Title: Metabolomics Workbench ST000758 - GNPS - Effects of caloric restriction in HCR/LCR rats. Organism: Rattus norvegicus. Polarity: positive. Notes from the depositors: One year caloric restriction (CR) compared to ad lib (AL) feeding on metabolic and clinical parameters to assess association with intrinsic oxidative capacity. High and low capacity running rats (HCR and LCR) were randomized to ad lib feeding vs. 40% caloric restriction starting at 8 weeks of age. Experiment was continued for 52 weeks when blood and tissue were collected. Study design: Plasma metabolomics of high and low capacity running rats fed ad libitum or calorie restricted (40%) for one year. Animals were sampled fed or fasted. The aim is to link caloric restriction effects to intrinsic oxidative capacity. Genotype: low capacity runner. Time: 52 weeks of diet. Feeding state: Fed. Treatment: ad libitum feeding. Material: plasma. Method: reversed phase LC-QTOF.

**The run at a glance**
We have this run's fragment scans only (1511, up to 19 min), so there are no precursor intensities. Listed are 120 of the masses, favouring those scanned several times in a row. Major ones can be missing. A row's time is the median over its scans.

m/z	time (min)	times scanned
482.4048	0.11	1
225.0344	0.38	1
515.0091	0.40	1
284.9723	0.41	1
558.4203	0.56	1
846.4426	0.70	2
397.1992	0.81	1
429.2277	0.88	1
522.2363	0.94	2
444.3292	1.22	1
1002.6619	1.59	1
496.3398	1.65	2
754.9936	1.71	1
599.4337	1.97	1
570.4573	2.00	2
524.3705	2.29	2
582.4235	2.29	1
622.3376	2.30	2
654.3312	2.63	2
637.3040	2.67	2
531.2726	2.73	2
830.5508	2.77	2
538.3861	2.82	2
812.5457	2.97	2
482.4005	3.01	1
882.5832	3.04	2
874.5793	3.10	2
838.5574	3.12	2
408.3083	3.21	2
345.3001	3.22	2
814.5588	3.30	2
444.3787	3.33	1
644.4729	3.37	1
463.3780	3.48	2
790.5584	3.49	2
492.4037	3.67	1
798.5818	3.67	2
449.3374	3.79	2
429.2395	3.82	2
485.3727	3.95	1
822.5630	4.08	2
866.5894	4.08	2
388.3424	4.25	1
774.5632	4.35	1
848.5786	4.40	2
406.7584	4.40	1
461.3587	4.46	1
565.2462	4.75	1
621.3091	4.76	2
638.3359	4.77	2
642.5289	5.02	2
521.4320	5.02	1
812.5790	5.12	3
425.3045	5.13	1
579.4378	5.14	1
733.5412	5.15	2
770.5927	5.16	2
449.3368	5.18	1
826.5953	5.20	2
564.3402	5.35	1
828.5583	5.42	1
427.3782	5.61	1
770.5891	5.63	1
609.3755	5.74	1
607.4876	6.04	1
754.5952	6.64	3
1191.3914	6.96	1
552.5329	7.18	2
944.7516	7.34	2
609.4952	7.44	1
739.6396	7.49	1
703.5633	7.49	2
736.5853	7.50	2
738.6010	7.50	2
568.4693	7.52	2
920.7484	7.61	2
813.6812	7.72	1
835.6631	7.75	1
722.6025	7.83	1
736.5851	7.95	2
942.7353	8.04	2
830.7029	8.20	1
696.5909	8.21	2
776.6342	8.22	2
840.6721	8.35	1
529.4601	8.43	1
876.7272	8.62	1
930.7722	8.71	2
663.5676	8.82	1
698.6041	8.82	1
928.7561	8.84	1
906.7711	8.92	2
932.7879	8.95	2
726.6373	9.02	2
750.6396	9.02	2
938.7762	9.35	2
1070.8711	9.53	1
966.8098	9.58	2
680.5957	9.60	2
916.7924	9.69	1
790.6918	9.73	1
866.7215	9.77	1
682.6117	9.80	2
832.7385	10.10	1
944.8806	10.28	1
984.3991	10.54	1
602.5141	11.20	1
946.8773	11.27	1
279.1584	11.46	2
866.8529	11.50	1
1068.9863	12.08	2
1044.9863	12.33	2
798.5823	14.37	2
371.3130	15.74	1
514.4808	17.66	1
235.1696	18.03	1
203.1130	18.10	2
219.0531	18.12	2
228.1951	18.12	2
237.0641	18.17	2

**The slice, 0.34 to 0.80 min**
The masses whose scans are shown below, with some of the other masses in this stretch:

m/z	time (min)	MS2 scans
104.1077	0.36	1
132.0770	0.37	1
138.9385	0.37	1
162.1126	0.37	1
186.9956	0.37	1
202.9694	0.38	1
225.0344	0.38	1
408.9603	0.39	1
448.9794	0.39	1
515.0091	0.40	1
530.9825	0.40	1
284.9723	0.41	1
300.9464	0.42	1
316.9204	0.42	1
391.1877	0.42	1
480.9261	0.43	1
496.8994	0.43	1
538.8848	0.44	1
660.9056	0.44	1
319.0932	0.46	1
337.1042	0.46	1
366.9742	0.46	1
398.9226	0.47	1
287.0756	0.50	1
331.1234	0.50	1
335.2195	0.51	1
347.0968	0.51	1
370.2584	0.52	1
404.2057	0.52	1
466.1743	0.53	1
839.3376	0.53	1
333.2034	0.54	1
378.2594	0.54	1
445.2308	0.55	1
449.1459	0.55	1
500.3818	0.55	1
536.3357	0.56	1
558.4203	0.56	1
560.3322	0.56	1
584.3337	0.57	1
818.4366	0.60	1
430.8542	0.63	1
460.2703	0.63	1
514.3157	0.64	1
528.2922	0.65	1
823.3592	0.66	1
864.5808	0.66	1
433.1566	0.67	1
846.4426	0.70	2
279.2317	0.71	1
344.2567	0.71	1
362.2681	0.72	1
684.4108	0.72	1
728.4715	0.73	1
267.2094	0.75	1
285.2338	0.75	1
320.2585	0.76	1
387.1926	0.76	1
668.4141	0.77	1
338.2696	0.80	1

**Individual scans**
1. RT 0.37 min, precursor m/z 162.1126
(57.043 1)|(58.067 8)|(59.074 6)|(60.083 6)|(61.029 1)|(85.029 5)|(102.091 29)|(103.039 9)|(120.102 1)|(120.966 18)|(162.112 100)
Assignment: The ion is C7H16NO3+.
Assigned peaks: 162.112 C7H16NO3+ precursor | 103.039 C4H7O3+ (loss of C3H9N) | 102.091 C5H12NO+ (loss of C2H4O2) | 85.029 C4H5O2+ | 61.029 C2H5O2+

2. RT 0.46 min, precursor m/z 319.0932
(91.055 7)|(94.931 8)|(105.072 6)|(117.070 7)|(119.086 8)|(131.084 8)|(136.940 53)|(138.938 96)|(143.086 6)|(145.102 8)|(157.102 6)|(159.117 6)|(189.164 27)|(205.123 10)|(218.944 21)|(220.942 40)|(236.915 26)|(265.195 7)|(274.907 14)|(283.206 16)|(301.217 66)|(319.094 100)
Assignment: Fragments with one fitting formula: 159.117 C12H15+, 157.102 C12H13+, 145.102 C11H13+, 143.086 C11H11+, 119.086 C9H11+, 117.070 C9H9+, 91.055 C7H7+. No confident formula. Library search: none.

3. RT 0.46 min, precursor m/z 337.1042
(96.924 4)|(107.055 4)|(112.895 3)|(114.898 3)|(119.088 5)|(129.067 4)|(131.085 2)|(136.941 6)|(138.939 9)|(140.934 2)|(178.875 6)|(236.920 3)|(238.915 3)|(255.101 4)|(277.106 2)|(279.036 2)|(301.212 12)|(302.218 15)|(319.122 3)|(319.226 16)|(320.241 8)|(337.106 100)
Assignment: Best ion formula, uncertain: C18H18NaO5+. This ion alone may not settle the call.

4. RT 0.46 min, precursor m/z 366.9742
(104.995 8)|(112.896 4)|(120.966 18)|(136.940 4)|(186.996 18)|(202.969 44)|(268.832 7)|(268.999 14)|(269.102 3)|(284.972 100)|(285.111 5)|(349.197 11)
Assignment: Likely inorganic or metal-containing ion.

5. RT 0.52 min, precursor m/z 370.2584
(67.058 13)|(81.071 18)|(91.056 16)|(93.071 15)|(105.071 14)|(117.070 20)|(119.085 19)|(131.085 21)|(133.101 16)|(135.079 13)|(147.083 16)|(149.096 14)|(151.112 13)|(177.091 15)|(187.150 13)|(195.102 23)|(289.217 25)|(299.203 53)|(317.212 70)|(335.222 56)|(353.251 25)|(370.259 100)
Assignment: Ion C20H36NO5+, likely [M+NH4]+ of C20H32O5; structure open.
Assigned peaks: 370.259 C20H36NO5+ precursor | 335.222 C20H31O4+ (loss of H2O + NH3) | 317.212 C20H29O3+ (loss of 2 H2O + NH3) | 289.217 C19H29O2+ | 195.102 C11H15O3+ | 177.091 C11H13O2+ | 151.112 C10H15O+ | 149.096 C10H13O+ | 133.101 C10H13+ | 131.085 C10H11+ | 119.085 C9H11+ | 117.070 C9H9+ | 105.071 C8H9+ | 93.071 C7H9+ | 81.071 C6H9+
Candidates for C20H32O5 [M+NH4]+, with the chance of each: Thromboxane A2, CCCCCC(O)C=CC1OC2CC(O2)C1CC=CCCCC(=O)O 0.47 | levuglandin E2, CCCCCC(O)C=CC(C=O)C(CC=CCCCC(=O)O)C(C)=O 0.06 | CCCCCC=CCC(O)C=CC1C(=O)CC(O)C1CCCC(=O)O 0.05 | other 0.42

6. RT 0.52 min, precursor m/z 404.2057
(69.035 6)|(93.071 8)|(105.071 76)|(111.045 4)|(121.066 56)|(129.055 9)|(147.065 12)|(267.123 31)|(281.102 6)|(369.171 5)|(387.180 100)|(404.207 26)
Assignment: Ion C22H30NO6+, likely [M+NH4]+ of C22H26O6; structure open.
Assigned peaks: 404.207 C22H30NO6+ precursor | 387.180 C22H27O6+ (loss of NH3) | 369.171 C22H25O5+ (loss of H2O + NH3) | 281.102 C14H17O6+ | 267.123 C14H19O5+ | 147.065 C6H11O4+ | 129.055 C6H9O3+ | 121.066 C8H9O+ | 93.071 C7H9+
Candidates for C22H26O6 [M+NH4]+, with the chance of each: Cc1ccc(C2OC3COC(c4ccc(C)cc4)OC3C(C(O)CO)O2)cc1 0.47 | Cc1cccc(C2OC3COC(c4cccc(C)c4)OC3C(C(O)CO)O2)c1 0.06 | Cc1ccccc1C1OC2COC(c3ccccc3C)OC2C(C(O)CO)O1 0.05 | Cc1ccc(C2OCC(C3OC(c4ccc(C)cc4)OC3C(O)CO)O2)cc1 0.04 | other 0.38

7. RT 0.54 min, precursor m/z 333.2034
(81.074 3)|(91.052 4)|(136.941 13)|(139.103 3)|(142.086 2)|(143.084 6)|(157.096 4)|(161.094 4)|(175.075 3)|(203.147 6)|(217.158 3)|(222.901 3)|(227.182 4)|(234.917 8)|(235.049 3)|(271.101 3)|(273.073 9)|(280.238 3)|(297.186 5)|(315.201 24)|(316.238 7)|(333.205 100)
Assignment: The ion is C18H30NaO4+. This ion alone may not settle the call.

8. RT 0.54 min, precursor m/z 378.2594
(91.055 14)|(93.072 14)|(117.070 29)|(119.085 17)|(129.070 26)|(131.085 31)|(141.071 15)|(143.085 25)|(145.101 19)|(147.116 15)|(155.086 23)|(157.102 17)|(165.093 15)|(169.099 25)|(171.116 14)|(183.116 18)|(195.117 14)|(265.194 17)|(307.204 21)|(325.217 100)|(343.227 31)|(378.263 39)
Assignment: Fragments with one fitting formula: 157.102 C12H13+, 155.086 C12H11+, 145.101 C11H13+, 143.085 C11H11+, 141.071 C11H9+, 131.085 C10H11+, 129.070 C10H9+, 119.085 C9H11+, 117.070 C9H9+, 91.055 C7H7+. No confident formula. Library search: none.

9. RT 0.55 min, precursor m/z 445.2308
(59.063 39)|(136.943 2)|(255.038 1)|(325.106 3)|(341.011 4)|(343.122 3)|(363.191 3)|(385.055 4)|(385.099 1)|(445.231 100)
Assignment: Best ion formula, uncertain: C24H33N2O6+. This ion alone may not settle the call.

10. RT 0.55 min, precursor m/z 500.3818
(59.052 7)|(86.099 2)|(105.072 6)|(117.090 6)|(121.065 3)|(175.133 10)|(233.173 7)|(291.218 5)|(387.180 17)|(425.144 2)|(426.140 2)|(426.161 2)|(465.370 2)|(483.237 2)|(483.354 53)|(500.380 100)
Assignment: [M+NH4]+ of C24H50O9; a weak lead is PPG (8), CC(O)COC(C)COC(C)COC(C)COC(C)COC(C)COC(C)COC(C)CO or something close to it. This scan alone may not settle the call.
Assigned peaks: 500.380 C24H54NO9+ precursor | 483.354 C24H51O9+ (loss of NH3) | 175.133 C9H19O3+ | 121.065 C8H9O+ | 117.090 C6H13O2+
Candidates for C24H50O9 [M+NH4]+, with the chance of each: PPG (8), CC(O)COC(C)COC(C)COC(C)COC(C)COC(C)COC(C)COC(C)CO 0.14 | CC(O)COC(C)COC(C)COC(C)COCC(C)OCC(C)OCC(C)OCC(C)O 0.05 | OCCCOCCCOCCCOCCCOCCCOCCCOCCCOCCCO 0.04 | other 0.77

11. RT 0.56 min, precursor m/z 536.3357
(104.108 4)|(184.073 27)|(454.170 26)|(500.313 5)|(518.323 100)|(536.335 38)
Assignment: A weak lead: LPC 18:2;O, C26H50NO8P, [M+H]+.
Assigned peaks: 536.335 C26H51NO8P+ precursor | 518.323 C26H49NO7P+ (loss of H2O) | 500.313 C26H47NO6P+ (loss of 2 H2O) | 184.073 C5H15NO4P+ | 104.108 C5H14NO+

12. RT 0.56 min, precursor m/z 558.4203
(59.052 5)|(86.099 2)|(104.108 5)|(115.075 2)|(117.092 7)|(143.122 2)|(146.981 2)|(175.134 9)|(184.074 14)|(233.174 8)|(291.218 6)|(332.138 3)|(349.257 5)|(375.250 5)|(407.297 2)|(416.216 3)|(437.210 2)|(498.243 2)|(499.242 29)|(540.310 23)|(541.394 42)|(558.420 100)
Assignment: Mass differences fit NH3 to 541.394. Fragments with one fitting formula: 117.092 C6H13O2+, 104.108 C5H14NO+. No confident formula. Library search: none.

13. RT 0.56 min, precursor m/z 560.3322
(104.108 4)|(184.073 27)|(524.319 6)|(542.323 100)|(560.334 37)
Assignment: Likely the lipid LPC 20:4;O (C28H50NO8P, [M+H]+). This scan alone may not settle the call.
Assigned peaks: 560.334 C28H51NO8P+ precursor | 542.323 C28H49NO7P+ (loss of H2O) | 184.073 C5H15NO4P+ | 104.108 C5H14NO+

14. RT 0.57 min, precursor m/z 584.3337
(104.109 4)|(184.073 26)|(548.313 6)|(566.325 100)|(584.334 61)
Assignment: A weak lead: LPC 22:6;O, C30H50NO8P, [M+H]+.
Assigned peaks: 584.334 C30H51NO8P+ precursor | 566.325 C30H49NO7P+ (loss of H2O) | 548.313 C30H47NO6P+ (loss of 2 H2O) | 184.073 C5H15NO4P+

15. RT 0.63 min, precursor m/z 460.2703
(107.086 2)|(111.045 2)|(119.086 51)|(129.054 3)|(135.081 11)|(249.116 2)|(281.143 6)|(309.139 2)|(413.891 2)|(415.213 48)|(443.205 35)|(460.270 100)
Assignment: Best ion formula, uncertain: C26H38NO6+.
Assigned peaks: 460.270 C26H38NO6+ precursor | 415.213 C24H31O6+ (loss of C2H7N) | 281.143 C18H19NO2+• | 135.081 C9H11O+ | 119.086 C9H11+ | 107.086 C8H11+

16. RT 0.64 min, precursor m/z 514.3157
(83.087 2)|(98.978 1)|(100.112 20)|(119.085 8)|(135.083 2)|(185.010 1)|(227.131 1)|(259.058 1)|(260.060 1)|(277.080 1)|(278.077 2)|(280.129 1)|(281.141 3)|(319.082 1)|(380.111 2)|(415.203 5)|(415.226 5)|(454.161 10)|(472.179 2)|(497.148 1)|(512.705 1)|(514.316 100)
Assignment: Fragments with one fitting formula: 119.085 C9H11+, 100.112 C6H14N+, 83.087 C6H11+. No confident formula. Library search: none.

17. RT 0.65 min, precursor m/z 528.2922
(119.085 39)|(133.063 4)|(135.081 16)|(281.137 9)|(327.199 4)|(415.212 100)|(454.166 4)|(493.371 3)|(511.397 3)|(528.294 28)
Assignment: Fragments with one fitting formula: 135.081 C9H11O+, 119.085 C9H11+. No confident formula. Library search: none.

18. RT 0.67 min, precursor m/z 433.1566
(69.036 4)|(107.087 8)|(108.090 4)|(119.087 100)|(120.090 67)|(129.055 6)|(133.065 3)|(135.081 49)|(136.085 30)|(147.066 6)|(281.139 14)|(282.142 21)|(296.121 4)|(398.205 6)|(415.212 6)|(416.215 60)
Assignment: Fragments with one fitting formula: 135.081 C9H11O+, 129.055 C6H9O3+, 119.087 C9H11+. No confident formula. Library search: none.

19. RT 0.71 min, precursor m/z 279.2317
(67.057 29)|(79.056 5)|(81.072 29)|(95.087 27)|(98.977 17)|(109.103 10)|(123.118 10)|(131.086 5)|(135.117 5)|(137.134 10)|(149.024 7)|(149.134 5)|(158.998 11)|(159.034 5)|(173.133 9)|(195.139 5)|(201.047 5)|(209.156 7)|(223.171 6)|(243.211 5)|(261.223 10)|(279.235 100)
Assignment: Mass differences fit 2 H2O to 243.211, C4H8 to 223.171. Fragments with one fitting formula: 149.134 C11H17+, 135.117 C10H15+. No confident formula. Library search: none.

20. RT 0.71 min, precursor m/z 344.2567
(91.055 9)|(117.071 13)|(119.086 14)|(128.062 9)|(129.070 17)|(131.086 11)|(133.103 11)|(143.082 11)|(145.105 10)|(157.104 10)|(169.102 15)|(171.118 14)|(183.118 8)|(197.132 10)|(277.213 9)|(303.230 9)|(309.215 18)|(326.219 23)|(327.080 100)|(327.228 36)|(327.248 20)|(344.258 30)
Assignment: Best ion formula, uncertain: C22H34NO2+. This scan alone may not settle the call.

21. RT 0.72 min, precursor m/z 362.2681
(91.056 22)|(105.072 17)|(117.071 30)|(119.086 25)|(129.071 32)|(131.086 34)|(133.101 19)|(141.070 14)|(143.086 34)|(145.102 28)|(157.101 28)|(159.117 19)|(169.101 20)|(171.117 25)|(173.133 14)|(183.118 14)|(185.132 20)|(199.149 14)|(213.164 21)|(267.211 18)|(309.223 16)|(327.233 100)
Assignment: Best ion formula, uncertain: C22H36NO3+.
Assigned peaks: 327.233 C22H31O2+ (loss of H2O + NH3) | 309.223 C22H29O+ (loss of 2 H2O + NH3) | 267.211 C20H27+ | 213.164 C16H21+ | 199.149 C15H19+ | 185.132 C14H17+ | 183.118 C14H15+ | 173.133 C13H17+ | 171.117 C13H15+ | 169.101 C13H13+ | 159.117 C12H15+ | 157.101 C12H13+ | 145.102 C11H13+ | 143.086 C11H11+ | 141.070 C11H9+ | 133.101 C10H13+ | 131.086 C10H11+ | 129.071 C10H9+ | 119.086 C9H11+ | 117.071 C9H9+

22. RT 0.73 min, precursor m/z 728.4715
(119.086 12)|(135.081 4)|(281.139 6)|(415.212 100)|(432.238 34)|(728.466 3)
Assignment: Fragments with one fitting formula: 119.086 C9H11+. Candidate ion formulas, none certain: C42H66NO9+, score 0.18; C35H71NO12P+, score 0.08. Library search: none.

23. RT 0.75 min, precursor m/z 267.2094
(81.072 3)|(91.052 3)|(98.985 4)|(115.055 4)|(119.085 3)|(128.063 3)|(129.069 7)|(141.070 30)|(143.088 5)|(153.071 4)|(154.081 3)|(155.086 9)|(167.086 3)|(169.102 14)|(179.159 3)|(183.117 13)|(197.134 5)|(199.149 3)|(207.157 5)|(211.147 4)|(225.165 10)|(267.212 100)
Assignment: The ion is C20H27+.
Assigned peaks: 267.212 C20H27+ precursor | 225.165 C17H21+ (loss of C3H6) | 211.147 C16H19+ (loss of C4H8) | 199.149 C15H19+ (loss of C5H8) | 197.134 C15H17+ (loss of C5H10) | 183.117 C14H15+ (loss of C6H12) | 169.102 C13H13+ (loss of C7H14) | 167.086 C13H11+ | 155.086 C12H11+ | 141.070 C11H9+ | 129.069 C10H9+ | 119.085 C9H11+ | 115.055 C9H7+

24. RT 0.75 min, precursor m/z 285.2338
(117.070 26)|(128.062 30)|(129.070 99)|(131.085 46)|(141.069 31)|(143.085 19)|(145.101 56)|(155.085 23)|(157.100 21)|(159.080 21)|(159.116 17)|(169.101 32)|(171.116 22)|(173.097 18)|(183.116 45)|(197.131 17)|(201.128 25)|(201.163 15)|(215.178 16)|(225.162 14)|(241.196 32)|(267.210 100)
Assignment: Fragments with one fitting formula: 145.101 C11H13+, 143.085 C11H11+, 131.085 C10H11+, 129.070 C10H9+, 117.070 C9H9+. No confident formula. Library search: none.

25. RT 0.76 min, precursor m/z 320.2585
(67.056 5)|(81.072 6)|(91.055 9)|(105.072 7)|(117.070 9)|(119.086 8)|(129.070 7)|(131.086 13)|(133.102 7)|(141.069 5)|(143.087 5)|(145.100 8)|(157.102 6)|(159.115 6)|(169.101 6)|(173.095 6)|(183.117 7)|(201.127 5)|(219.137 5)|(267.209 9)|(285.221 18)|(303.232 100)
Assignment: The ion is C20H34NO2+.
Assigned peaks: 303.232 C20H31O2+ (loss of NH3) | 285.221 C20H29O+ (loss of H2O + NH3) | 267.209 C20H27+ (loss of 2 H2O + NH3) | 173.095 C12H13O+ | 169.101 C13H13+ | 157.102 C12H13+ | 143.087 C11H11+ | 133.102 C10H13+ | 131.086 C10H11+ | 129.070 C10H9+ | 119.086 C9H11+ | 117.070 C9H9+ | 91.055 C7H7+

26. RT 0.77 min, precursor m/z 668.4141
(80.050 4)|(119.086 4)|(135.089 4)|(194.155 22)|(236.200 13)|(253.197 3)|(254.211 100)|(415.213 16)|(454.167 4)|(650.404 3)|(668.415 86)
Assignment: Candidate ion formulas, none certain: C39H58NO8+, score 0.33. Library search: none.

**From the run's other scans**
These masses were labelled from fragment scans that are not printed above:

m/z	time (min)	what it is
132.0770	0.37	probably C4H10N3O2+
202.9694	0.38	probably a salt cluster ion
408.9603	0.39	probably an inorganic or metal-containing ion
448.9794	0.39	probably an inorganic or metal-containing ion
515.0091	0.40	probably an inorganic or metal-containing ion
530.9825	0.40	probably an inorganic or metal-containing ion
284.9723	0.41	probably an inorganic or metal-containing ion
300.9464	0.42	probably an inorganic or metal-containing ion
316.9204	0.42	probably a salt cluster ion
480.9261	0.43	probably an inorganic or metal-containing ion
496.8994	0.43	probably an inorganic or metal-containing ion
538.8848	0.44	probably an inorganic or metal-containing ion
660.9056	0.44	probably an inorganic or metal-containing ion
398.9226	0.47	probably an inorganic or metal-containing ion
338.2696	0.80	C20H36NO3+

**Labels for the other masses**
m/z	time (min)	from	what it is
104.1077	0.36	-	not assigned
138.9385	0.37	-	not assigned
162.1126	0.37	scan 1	C7H16NO3+
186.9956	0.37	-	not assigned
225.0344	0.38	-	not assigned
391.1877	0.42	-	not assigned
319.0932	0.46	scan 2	not assigned
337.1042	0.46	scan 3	tentatively C18H18NaO5+
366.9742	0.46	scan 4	probably an inorganic or metal-containing ion
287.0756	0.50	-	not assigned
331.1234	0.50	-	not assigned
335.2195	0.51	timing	probably [M+H-H2O]+ of the molecule that gives 370.2584 (C20H32O5)
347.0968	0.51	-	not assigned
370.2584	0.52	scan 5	probably C20H32O5 [M+NH4]+
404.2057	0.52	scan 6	probably C22H26O6 [M+NH4]+
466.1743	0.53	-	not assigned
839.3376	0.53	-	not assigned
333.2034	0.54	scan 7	probably C18H30NaO4+
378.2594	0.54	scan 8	not assigned
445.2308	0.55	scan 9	tentatively C24H33N2O6+
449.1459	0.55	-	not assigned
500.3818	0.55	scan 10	tentatively PPG (8) or an isomer, C24H50O9 [M+NH4]+, usually a lab contaminant
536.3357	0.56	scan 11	tentatively LPC 18:2;O, C26H50NO8P [M+H]+
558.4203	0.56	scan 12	not assigned
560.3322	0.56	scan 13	likely LPC 20:4;O, C28H50NO8P [M+H]+
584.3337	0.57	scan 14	tentatively LPC 22:6;O, C30H50NO8P [M+H]+
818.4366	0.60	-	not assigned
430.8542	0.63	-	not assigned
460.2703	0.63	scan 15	tentatively C26H38NO6+
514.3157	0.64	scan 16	not assigned
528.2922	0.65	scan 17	not assigned
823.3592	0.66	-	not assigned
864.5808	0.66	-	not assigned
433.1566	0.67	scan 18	not assigned
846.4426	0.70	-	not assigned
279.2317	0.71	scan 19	not assigned
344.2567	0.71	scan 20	tentatively C22H34NO2+
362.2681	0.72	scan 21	tentatively C22H36NO3+
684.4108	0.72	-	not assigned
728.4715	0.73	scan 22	not assigned
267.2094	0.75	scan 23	C20H27+
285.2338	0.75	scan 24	not assigned
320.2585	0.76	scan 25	C20H34NO2+
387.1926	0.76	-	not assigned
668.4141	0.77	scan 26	not assigned

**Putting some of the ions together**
- At 0.52 min, 2 masses probably come from one molecule, C20H32O5: 370.2584 [M+NH4]+ and 335.2195 [M+H-H2O]+.